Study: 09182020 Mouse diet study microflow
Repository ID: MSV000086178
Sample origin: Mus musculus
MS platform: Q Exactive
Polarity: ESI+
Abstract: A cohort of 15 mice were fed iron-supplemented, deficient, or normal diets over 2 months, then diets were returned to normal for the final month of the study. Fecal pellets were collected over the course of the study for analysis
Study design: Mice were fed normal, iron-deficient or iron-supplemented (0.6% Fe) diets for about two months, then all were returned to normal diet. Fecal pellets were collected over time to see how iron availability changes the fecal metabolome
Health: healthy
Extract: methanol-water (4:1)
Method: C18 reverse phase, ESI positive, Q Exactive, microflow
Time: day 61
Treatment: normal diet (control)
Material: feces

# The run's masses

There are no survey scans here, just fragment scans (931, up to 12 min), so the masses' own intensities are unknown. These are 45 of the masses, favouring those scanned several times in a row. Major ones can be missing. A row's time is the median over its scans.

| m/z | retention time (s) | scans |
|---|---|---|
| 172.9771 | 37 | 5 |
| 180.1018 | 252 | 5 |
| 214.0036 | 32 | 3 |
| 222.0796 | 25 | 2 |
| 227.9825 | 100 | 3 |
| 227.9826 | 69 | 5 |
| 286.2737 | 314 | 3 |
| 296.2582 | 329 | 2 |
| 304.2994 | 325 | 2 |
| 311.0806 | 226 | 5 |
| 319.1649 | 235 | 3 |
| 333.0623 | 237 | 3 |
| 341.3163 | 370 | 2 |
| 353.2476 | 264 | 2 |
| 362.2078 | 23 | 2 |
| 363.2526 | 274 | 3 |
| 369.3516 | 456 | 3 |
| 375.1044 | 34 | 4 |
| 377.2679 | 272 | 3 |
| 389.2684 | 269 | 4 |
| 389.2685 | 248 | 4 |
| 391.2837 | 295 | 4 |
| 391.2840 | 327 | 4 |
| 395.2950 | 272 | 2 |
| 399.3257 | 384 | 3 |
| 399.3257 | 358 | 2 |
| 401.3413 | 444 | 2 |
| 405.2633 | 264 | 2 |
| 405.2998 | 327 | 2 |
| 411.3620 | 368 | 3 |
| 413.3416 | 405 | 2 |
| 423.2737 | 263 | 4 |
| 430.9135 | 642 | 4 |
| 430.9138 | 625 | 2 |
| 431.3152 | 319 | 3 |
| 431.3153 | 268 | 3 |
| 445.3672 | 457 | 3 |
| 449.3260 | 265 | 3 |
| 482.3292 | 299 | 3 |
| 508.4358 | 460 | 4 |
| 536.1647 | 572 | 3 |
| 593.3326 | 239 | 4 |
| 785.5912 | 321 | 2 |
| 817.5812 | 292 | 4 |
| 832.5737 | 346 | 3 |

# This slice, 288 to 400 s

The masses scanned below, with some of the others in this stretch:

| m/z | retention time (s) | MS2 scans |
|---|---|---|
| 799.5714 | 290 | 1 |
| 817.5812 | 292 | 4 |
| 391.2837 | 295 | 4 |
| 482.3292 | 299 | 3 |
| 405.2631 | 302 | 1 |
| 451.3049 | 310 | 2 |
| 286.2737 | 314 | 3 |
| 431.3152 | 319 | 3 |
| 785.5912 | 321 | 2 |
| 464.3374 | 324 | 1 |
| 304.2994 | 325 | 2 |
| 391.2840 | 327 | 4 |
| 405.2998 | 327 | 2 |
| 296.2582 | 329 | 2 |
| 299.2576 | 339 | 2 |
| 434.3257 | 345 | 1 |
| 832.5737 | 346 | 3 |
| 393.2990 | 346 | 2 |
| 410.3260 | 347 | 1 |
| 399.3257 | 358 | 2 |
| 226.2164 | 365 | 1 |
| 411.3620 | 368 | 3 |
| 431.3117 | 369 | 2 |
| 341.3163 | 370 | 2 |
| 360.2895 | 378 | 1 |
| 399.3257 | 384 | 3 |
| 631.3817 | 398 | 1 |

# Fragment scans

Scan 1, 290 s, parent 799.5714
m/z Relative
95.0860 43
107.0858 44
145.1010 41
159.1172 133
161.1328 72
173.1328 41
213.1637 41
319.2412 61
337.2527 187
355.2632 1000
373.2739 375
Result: Composition C48H79O9+; not identified further. This ion alone may not settle the call. (p = 0.93).
Annotated peaks: 95.0860 C7H11+; 107.0858 C8H11+; 145.1010 C11H13+; 159.1172 C12H15+; 161.1328 C12H17+; 173.1328 C13H17+; 213.1637 C16H21+; 337.2527 C24H33O+; 355.2632 C24H35O2+; 373.2739 C24H37O3+

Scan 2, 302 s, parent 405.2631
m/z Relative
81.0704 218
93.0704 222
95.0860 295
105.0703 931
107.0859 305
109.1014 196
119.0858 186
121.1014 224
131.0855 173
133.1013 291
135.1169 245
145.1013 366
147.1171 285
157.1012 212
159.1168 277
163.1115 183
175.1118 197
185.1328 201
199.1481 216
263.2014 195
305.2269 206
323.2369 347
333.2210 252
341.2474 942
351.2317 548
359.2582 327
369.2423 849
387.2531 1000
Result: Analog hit: Dehydrocholic acid | CC(CCC(=O)O)C1CCC2C3C(=O)CC4CC(=O)CCC4(C)C3CC(=O)C12C | [M+H]+ | delta +2.0157 | +H2. Likely C24H36O5, observed as [M+H]+. The formula is firmer than the structure.
Annotated peaks: 81.0704 C6H9+; 93.0704 C7H9+; 95.0860 C7H11+; 105.0703 C8H9+; 107.0859 C8H11+; 109.1014 C8H13+; 119.0858 C9H11+; 131.0855 C10H11+; 133.1013 C10H13+; 145.1013 C11H13+; 147.1171 C11H15+; 157.1012 C12H13+; 159.1168 C12H15+; 163.1115 C11H15O+; 185.1328 C14H17+; 199.1481 C15H19+; 305.2269 C23H29+; 323.2369 C23H31O+; 333.2210 C24H29O+; 341.2474 C23H33O2+ (loss of CH2O2 + H2O); 351.2317 C24H31O2+ (loss of 3 H2O); 369.2423 C24H33O3+ (loss of 2 H2O); 387.2531 C24H35O4+ (loss of H2O)

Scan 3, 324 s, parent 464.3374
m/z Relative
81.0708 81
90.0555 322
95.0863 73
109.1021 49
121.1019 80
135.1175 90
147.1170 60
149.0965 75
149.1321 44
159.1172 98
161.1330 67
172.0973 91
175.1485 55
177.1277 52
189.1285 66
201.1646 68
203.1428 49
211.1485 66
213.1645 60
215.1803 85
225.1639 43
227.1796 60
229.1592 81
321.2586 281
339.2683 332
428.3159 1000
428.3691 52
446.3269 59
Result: C27H45NO5, seen as [M+H]+. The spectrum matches Ala-DCA, CC(NC(=O)CCC(C)C1CCC2C3CCC4CC(O)CCC4(C)C3CC(O)C12C)C(=O)O (MSI level 2). The spectrum does not separate it from Ala-HDCA (CC(NC(=O)CCC(C)C1CCC2C3CC(O)C4CC(O)CCC4(C)C3CCC12C)C(=O)O).
Annotated peaks: 81.0708 C6H9+; 90.0555 C3H8NO2+; 95.0863 C7H11+; 109.1021 C8H13+; 147.1170 C11H15+; 149.1321 C11H17+; 159.1172 C12H15+; 161.1330 C12H17+; 172.0973 C8H14NO3+; 175.1485 C13H19+; 177.1277 C12H17O+; 201.1646 C15H21+; 203.1428 C14H19O+; 211.1485 C16H19+; 213.1645 C16H21+; 215.1803 C16H23+; 225.1639 C17H21+; 227.1796 C17H23+; 229.1592 C16H21O+; 321.2586 C24H33+; 339.2683 C24H35O+; 428.3159 C27H42NO3+ (loss of 2 H2O); 446.3269 C27H44NO4+ (loss of H2O)

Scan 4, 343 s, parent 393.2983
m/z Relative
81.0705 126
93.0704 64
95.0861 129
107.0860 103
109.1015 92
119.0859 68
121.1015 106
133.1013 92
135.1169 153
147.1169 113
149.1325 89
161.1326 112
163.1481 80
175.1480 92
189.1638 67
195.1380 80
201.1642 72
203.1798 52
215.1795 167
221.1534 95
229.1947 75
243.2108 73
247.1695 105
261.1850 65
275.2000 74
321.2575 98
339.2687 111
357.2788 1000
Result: [M+H]+ of C24H40O4; probably Deoxycholic acid, CC(CCC(=O)O)C1CCC2C3CCC4CC(O)CCC4(C)C3CC(O)C12C or a near isomer. (p = 0.70). Class: Steroids and steroid derivatives.
Structure candidates for C24H40O4 [M+H]+, most likely first: Deoxycholic acid, CC(CCC(=O)O)C1CCC2C3CCC4CC(O)CCC4(C)C3CC(O)C12C (38%); Hyodeoxycholic acid, CC(CCC(=O)O)C1CCC2C3CC(O)C4CC(O)CCC4(C)C3CCC12C (11%); ChenoDeoxyCholic acid, CC(CCC(=O)O)C1CCC2C3C(O)CC4CC(O)CCC4(C)C3CCC12C (11%); CC(CCC(=O)O)C1CCC2C3CCC4CC(O)CCC4(C)C3C(O)CC12C (4%); other (36%)
Annotated peaks: 81.0705 C6H9+; 93.0704 C7H9+; 95.0861 C7H11+; 107.0860 C8H11+; 109.1015 C8H13+; 119.0859 C9H11+; 133.1013 C10H13+; 147.1169 C11H15+; 149.1325 C11H17+; 161.1326 C12H17+; 163.1481 C12H19+; 175.1480 C13H19+; 189.1638 C14H21+; 195.1380 C12H19O2+; 201.1642 C15H21+; 203.1798 C15H23+; 215.1795 C16H23+; 221.1534 C14H21O2+; 229.1947 C17H25+; 243.2108 C18H27+; 247.1695 C16H23O2+; 261.1850 C17H25O2+; 275.2000 C18H27O2+; 321.2575 C24H33+; 339.2687 C24H35O+ (loss of 3 H2O); 357.2788 C24H37O2+ (loss of 2 H2O)

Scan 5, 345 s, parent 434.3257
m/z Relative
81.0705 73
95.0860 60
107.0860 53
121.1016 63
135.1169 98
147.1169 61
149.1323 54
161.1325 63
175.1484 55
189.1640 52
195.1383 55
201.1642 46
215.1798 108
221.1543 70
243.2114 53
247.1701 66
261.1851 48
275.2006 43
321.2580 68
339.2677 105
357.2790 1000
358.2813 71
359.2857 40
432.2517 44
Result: Tentative composition C26H44NO4+. (p = 0.53).
Annotated peaks: 81.0705 C6H9+; 95.0860 C7H11+; 107.0860 C8H11+; 147.1169 C11H15+; 149.1323 C11H17+; 161.1325 C12H17+; 175.1484 C13H19+; 189.1640 C14H21+; 195.1383 C12H19O2+; 201.1642 C15H21+; 215.1798 C16H23+; 221.1543 C14H21O2+; 243.2114 C18H27+; 247.1701 C16H23O2+; 261.1851 C17H25O2+; 275.2006 C18H27O2+; 321.2580 C24H33+; 339.2677 C24H35O+; 357.2790 C24H37O2+ (loss of C2H7NO2)

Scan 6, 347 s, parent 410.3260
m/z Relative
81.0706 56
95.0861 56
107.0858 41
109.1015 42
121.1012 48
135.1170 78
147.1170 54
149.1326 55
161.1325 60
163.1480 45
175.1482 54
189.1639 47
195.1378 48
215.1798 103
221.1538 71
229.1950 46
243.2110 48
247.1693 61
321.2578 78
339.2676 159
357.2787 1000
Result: Appears at about the same time as scan 4, and the two masses fit one molecule, C24H40O4, as [M+H]+ there and [M+NH4]+ here. From this scan alone: [M+NH4]+ of C24H40O4: ChenoDeoxyCholic acid, CC(CCC(=O)O)C1CCC2C3C(O)CC4CC(O)CCC4(C)C3CCC12C, or an isomer much like it. (p = 0.92). Class: Steroids and steroid derivatives.
Annotated peaks: 81.0706 C6H9+; 95.0861 C7H11+; 107.0858 C8H11+; 109.1015 C8H13+; 147.1170 C11H15+; 149.1326 C11H17+; 161.1325 C12H17+; 163.1480 C12H19+; 175.1482 C13H19+; 189.1639 C14H21+; 195.1378 C12H19O2+; 215.1798 C16H23+; 221.1538 C14H21O2+; 321.2578 C24H33+; 339.2676 C24H35O+; 357.2787 C24H37O2+ (loss of 2 H2O + NH3)

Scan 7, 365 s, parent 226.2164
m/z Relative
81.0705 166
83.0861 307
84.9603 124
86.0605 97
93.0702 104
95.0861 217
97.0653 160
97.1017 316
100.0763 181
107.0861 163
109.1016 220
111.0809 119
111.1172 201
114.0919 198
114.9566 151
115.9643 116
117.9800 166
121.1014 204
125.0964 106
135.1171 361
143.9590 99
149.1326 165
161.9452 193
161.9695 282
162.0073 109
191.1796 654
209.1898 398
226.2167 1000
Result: Composition C14H28NO+; not identified further. (p = 1.00). Class: Fatty Acyls.
Annotated peaks: 81.0705 C6H9+; 83.0861 C6H11+; 86.0605 C4H8NO+; 93.0702 C7H9+; 95.0861 C7H11+; 97.0653 C6H9O+; 97.1017 C7H13+; 100.0763 C5H10NO+; 107.0861 C8H11+; 109.1016 C8H13+; 111.0809 C7H11O+; 111.1172 C8H15+; 114.0919 C6H12NO+; 125.0964 C8H13O+; 149.1326 C11H17+; 191.1796 C14H23+ (loss of H2O + NH3); 209.1898 C14H25O+ (loss of NH3); 226.2167 precursor

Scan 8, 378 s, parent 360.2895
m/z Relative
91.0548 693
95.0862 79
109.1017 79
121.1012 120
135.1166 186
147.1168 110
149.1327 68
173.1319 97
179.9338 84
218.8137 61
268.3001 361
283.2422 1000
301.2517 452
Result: Composition C23H38NO2+; not identified further. (p = 0.98).
Annotated peaks: 91.0548 C7H7+; 95.0862 C7H11+; 109.1017 C8H13+; 147.1168 C11H15+; 149.1327 C11H17+; 173.1319 C13H17+; 283.2422 C21H31+ (loss of C2H7NO2)

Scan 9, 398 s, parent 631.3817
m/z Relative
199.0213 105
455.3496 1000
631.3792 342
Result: Composition C34H56NaO9+; not identified further. (p = 0.97).
Annotated peaks: 199.0213 C6H8NaO6+; 455.3496 C28H48NaO3+; 631.3792 precursor

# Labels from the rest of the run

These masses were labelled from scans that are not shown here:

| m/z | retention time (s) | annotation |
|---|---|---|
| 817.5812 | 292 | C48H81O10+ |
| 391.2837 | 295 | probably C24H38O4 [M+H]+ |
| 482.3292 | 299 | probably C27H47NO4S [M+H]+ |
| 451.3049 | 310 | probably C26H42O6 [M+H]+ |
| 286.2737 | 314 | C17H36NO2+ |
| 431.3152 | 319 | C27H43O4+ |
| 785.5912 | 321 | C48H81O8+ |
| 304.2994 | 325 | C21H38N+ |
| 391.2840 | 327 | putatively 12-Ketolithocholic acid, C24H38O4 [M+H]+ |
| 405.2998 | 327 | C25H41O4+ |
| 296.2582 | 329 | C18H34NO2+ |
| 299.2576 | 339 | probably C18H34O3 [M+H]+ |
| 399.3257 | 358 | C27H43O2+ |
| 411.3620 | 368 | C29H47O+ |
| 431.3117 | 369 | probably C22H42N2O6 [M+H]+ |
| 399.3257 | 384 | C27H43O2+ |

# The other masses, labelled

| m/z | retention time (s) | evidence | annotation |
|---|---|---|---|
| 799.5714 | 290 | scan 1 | probably C48H79O9+ |
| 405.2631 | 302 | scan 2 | probably C24H36O5 [M+H]+ |
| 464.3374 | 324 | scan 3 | putatively Ala-DCA or an isomer, C27H45NO5 [M+H]+ |
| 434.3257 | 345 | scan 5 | tentatively C26H44NO4+ |
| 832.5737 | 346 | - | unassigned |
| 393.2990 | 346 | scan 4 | likely Deoxycholic acid or an isomer, C24H40O4 [M+H]+ |
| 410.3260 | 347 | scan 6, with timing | ChenoDeoxyCholic acid or an isomer, C24H40O4 [M+NH4]+, though it may just be [M+NH4]+ of the molecule that gives 393.2990 (likely Deoxycholic acid or an isomer) |
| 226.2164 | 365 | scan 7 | C14H28NO+ |
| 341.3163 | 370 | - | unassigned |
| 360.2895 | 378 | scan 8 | C23H38NO2+ |
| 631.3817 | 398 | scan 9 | C34H56NaO9+ |